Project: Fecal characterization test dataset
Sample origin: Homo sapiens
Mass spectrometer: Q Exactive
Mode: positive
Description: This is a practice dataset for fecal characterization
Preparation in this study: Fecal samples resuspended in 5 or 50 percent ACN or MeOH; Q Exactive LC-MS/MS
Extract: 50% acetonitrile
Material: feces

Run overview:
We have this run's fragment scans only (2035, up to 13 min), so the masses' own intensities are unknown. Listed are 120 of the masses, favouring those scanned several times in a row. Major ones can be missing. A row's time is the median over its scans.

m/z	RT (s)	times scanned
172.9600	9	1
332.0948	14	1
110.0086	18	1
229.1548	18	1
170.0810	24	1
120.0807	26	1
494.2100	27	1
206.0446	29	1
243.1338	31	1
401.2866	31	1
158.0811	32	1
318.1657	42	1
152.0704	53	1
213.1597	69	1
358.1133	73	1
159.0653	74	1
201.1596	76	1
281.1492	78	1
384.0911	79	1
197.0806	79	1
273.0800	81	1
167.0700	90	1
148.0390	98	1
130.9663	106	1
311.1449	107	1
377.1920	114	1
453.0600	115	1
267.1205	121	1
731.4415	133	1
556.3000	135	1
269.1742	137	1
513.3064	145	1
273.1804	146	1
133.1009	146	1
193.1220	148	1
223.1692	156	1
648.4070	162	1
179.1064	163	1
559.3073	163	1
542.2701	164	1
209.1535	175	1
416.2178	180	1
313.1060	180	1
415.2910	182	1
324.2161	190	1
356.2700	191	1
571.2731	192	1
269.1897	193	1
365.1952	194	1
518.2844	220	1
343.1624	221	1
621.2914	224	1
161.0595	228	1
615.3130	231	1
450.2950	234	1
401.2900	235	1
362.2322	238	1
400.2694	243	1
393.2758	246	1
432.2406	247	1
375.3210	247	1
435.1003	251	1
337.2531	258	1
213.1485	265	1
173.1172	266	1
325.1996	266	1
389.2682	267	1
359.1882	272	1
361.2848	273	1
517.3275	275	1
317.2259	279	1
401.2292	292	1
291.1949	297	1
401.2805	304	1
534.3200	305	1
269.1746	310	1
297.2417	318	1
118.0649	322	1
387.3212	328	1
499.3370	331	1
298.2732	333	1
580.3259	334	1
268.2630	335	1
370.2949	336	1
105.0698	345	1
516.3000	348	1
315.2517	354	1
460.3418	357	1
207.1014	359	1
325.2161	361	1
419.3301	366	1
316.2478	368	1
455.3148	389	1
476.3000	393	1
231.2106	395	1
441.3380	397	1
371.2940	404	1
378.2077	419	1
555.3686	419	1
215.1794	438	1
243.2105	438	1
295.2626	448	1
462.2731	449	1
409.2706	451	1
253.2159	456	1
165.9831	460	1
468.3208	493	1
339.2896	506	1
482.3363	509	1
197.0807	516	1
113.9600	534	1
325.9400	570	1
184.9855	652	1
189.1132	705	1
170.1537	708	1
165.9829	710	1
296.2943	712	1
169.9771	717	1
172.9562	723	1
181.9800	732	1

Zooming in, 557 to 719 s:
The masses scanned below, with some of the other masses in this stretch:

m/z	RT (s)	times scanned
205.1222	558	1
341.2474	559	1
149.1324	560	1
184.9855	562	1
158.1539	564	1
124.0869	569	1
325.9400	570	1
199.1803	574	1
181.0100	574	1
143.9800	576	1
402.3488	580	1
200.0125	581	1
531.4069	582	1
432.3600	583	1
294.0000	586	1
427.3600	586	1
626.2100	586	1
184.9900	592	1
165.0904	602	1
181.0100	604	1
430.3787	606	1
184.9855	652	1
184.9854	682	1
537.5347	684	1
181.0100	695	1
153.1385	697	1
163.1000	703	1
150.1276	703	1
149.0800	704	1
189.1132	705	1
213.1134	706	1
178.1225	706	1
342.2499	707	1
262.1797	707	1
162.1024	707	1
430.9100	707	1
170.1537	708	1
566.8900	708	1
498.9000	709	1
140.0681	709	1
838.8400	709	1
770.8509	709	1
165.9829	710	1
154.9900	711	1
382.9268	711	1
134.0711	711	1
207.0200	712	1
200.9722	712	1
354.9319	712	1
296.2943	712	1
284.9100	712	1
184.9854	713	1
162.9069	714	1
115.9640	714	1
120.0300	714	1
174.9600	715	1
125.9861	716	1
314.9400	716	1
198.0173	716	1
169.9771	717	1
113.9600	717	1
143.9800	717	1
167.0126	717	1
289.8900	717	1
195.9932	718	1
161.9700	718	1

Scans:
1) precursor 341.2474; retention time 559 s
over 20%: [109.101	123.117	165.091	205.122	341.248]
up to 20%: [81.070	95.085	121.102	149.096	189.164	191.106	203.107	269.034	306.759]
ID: Ion formula C23H33O2+; adduct and structure open. May be an in-source fragment.
Assigned peaks: 341.248 C23H33O2+ (precursor) | 205.122 C13H17O2+ | 203.107 C13H15O2+ | 191.106 C12H15O2+ | 189.164 C14H21+ | 165.091 C10H13O2+ | 149.096 C10H13O+ | 123.117 C9H15+ | 121.102 C9H13+ | 109.101 C8H13+ | 95.085 C7H11+ | 81.070 C6H9+

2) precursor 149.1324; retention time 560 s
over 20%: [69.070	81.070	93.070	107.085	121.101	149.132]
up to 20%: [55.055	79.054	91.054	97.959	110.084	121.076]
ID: Ion formula C11H17+; adduct and structure open.
Assigned peaks: 149.132 C11H17+ (precursor) | 121.101 C9H13+ | 107.085 C8H11+ | 93.070 C7H9+ | 91.054 C7H7+ | 81.070 C6H9+ | 79.054 C6H7+ | 69.070 C5H9+ | 55.055 C4H7+

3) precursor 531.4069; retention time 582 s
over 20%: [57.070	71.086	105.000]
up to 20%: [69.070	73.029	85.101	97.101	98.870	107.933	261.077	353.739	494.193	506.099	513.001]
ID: Likely CCCCCCCCCCCCOC(=O)CCSCCC(=O)OCCCCCCC(O)CCCCC or a close isomer (C30H58O5S, [M+H]+).
Assigned peaks: 105.000 C3H5O2S+ | 97.101 C7H13+ | 85.101 C6H13+ | 73.029 C3H5O2+ | 71.086 C5H11+ | 69.070 C5H9+ | 57.070 C4H9+

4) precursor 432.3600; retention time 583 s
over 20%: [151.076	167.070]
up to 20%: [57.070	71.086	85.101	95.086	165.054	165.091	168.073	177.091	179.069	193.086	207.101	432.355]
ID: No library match. No confident formula. Fragments with one fitting formula: 151.076 C9H11O2+, 95.086 C7H11+, 85.101 C6H13+, 71.086 C5H11+, 57.070 C4H9+.

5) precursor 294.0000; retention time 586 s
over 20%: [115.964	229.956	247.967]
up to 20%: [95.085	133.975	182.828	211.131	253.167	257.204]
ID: Likely inorganic or metal-containing ion.

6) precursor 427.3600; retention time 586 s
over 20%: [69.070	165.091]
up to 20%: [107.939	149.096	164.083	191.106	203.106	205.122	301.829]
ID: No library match. Tentative formulas, best first: C26H51O2S+, score 0.09. Fragments with one fitting formula: 149.096 C10H13O+, 69.070 C5H9+.

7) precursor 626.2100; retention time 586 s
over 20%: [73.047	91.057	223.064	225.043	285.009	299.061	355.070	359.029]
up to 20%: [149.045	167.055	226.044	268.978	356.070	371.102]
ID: Likely siloxane background ion.

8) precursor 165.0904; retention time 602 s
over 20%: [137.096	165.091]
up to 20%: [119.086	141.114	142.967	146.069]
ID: Ion C10H13O2+, likely [M+H]+ of C10H12O2; structure open.
Assigned peaks: 165.091 C10H13O2+ (precursor) | 137.096 C9H13O+ | 119.086 C9H11+
Candidates for C10H12O2 [M+H]+, with the chance of each: CC1=C2CCC(C)C=C2OC1=O: 29% | 4-oxotricyclo[3.3.1.03,7]nonane-1-carbaldehyde, O=CC12CC3CC(C1)C(C2)C3=O: 4% | 2-(furan-2-yl)-3-methylpent-4-enal, C=CC(C)C(C=O)c1ccco1: 3% | something else: 64%

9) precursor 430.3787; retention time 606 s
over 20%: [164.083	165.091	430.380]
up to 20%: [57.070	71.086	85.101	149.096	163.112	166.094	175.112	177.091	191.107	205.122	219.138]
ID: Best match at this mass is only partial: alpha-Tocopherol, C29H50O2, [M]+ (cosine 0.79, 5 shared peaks). No confident formula. Fragments with one fitting formula: 163.112 C11H15O+, 57.070 C4H9+.

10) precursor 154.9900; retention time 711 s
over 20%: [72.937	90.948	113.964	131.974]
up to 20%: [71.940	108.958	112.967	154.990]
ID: Likely inorganic or metal-containing ion.

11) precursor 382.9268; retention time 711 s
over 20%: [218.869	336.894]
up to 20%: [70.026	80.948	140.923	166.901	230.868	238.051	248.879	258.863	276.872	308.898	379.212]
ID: Likely inorganic or metal-containing ion.

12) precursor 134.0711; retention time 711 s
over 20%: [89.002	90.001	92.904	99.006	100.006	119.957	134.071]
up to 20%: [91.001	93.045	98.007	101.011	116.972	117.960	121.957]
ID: Ion formula C7H8N3+; adduct and structure open. May be an in-source fragment. Some main peaks are unassigned, so the spectrum may be mixed.

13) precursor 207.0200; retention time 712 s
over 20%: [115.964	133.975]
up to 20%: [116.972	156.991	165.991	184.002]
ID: Likely inorganic or metal-containing ion. A better scan would help confirm this.

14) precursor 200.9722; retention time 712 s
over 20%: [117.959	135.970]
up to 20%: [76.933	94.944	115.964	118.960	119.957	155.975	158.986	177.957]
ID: Likely inorganic or metal-containing ion.

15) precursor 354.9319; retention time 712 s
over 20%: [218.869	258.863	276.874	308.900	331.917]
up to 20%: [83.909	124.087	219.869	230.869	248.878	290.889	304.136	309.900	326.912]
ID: Likely inorganic or metal-containing ion.

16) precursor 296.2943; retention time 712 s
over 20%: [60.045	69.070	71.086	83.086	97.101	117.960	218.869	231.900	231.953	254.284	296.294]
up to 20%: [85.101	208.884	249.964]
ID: Ion formula probably C19H38NO+. This spectrum alone may not be enough to confirm it.
Assigned peaks: 296.294 C19H38NO+ (precursor) | 254.284 C17H36N+ | 97.101 C7H13+ | 85.101 C6H13+ | 83.086 C6H11+ | 71.086 C5H11+ | 69.070 C5H9+ | 60.045 C2H6NO+

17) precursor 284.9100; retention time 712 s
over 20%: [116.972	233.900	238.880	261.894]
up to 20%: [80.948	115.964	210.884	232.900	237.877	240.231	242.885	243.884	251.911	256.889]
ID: Likely inorganic or metal-containing ion.

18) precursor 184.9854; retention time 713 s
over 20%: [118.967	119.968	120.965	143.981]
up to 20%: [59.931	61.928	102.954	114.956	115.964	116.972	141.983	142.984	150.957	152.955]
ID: Likely inorganic or metal-containing ion.

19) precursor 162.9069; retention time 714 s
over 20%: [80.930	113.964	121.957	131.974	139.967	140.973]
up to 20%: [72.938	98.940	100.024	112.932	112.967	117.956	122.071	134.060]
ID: Likely inorganic or metal-containing ion.

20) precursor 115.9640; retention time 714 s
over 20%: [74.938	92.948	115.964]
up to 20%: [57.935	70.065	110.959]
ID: Likely inorganic or metal-containing ion.

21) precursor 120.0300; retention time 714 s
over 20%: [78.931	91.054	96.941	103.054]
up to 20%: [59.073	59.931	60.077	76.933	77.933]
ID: Likely inorganic or metal-containing ion. A better scan would help confirm this.

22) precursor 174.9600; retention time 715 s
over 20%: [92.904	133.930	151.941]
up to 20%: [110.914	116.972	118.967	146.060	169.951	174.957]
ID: Likely inorganic or metal-containing ion.

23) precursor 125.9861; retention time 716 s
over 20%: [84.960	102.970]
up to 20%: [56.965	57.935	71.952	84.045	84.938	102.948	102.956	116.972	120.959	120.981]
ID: Likely inorganic or metal-containing ion.

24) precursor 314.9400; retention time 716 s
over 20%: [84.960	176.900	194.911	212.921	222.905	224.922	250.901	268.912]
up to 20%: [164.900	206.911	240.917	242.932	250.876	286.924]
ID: Likely inorganic or metal-containing ion.

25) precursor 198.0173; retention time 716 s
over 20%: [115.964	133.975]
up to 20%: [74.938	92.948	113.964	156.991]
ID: Likely inorganic or metal-containing ion.

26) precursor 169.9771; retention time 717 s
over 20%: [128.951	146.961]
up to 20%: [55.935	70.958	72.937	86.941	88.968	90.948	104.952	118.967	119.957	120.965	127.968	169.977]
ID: Likely inorganic or metal-containing ion.

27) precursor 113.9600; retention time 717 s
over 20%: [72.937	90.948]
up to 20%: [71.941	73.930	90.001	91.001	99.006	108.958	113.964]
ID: Likely inorganic or metal-containing ion.

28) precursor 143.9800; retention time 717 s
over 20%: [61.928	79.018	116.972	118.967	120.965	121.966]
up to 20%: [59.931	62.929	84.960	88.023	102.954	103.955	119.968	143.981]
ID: Likely inorganic or metal-containing ion.

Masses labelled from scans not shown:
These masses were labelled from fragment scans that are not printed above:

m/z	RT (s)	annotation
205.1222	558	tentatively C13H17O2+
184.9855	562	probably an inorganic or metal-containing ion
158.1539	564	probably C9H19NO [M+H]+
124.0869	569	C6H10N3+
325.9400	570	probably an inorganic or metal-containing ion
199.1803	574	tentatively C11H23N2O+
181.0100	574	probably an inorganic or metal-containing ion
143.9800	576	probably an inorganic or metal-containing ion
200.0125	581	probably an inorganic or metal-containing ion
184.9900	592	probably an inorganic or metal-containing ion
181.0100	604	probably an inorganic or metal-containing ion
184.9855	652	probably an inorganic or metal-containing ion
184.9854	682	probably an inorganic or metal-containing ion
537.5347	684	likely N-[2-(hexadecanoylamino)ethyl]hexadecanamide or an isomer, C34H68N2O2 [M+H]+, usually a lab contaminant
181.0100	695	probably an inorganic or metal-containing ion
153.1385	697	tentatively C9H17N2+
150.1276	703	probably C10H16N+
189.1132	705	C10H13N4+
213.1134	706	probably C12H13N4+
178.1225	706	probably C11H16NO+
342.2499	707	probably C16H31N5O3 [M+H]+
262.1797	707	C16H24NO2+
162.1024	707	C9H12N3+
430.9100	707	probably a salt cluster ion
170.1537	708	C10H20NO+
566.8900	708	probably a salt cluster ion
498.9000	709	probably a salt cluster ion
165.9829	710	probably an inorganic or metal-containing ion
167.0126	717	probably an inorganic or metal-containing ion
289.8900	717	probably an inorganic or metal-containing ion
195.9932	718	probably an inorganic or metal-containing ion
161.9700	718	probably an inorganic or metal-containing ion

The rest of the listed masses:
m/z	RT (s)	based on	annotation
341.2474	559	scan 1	C23H33O2+
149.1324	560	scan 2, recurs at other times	C11H17+ (perhaps background, or a peak's tail)
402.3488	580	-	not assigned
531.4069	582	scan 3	likely CCCCCCCCCCCCOC(=O)CCSCCC(=O)OCCCCCCC(O)CCCCC or an isomer, C30H58O5S [M+H]+, usually a lab contaminant
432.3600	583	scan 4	not assigned
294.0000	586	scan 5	probably an inorganic or metal-containing ion
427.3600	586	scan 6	not assigned
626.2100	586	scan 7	probably a siloxane background ion
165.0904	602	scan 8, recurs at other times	probably C10H12O2 [M+H]+ (perhaps background, or a peak's tail)
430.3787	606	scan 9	not assigned
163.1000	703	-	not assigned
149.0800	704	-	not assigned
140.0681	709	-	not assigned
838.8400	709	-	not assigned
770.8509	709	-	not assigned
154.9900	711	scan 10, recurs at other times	probably an inorganic or metal-containing ion (perhaps background, or a peak's tail)
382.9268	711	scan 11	probably an inorganic or metal-containing ion
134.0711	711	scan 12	probably C7H8N3+ (the spectrum may be mixed)
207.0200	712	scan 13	probably an inorganic or metal-containing ion
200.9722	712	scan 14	probably an inorganic or metal-containing ion
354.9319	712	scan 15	probably an inorganic or metal-containing ion
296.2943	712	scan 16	tentatively C19H38NO+
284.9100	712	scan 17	probably an inorganic or metal-containing ion
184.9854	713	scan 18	probably an inorganic or metal-containing ion
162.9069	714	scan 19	probably an inorganic or metal-containing ion
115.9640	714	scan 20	probably an inorganic or metal-containing ion
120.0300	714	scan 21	probably an inorganic or metal-containing ion
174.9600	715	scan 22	probably an inorganic or metal-containing ion
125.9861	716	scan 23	probably an inorganic or metal-containing ion
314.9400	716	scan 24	probably an inorganic or metal-containing ion
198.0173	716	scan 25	probably an inorganic or metal-containing ion
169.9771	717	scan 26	probably an inorganic or metal-containing ion
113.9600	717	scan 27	probably an inorganic or metal-containing ion
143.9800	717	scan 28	probably an inorganic or metal-containing ion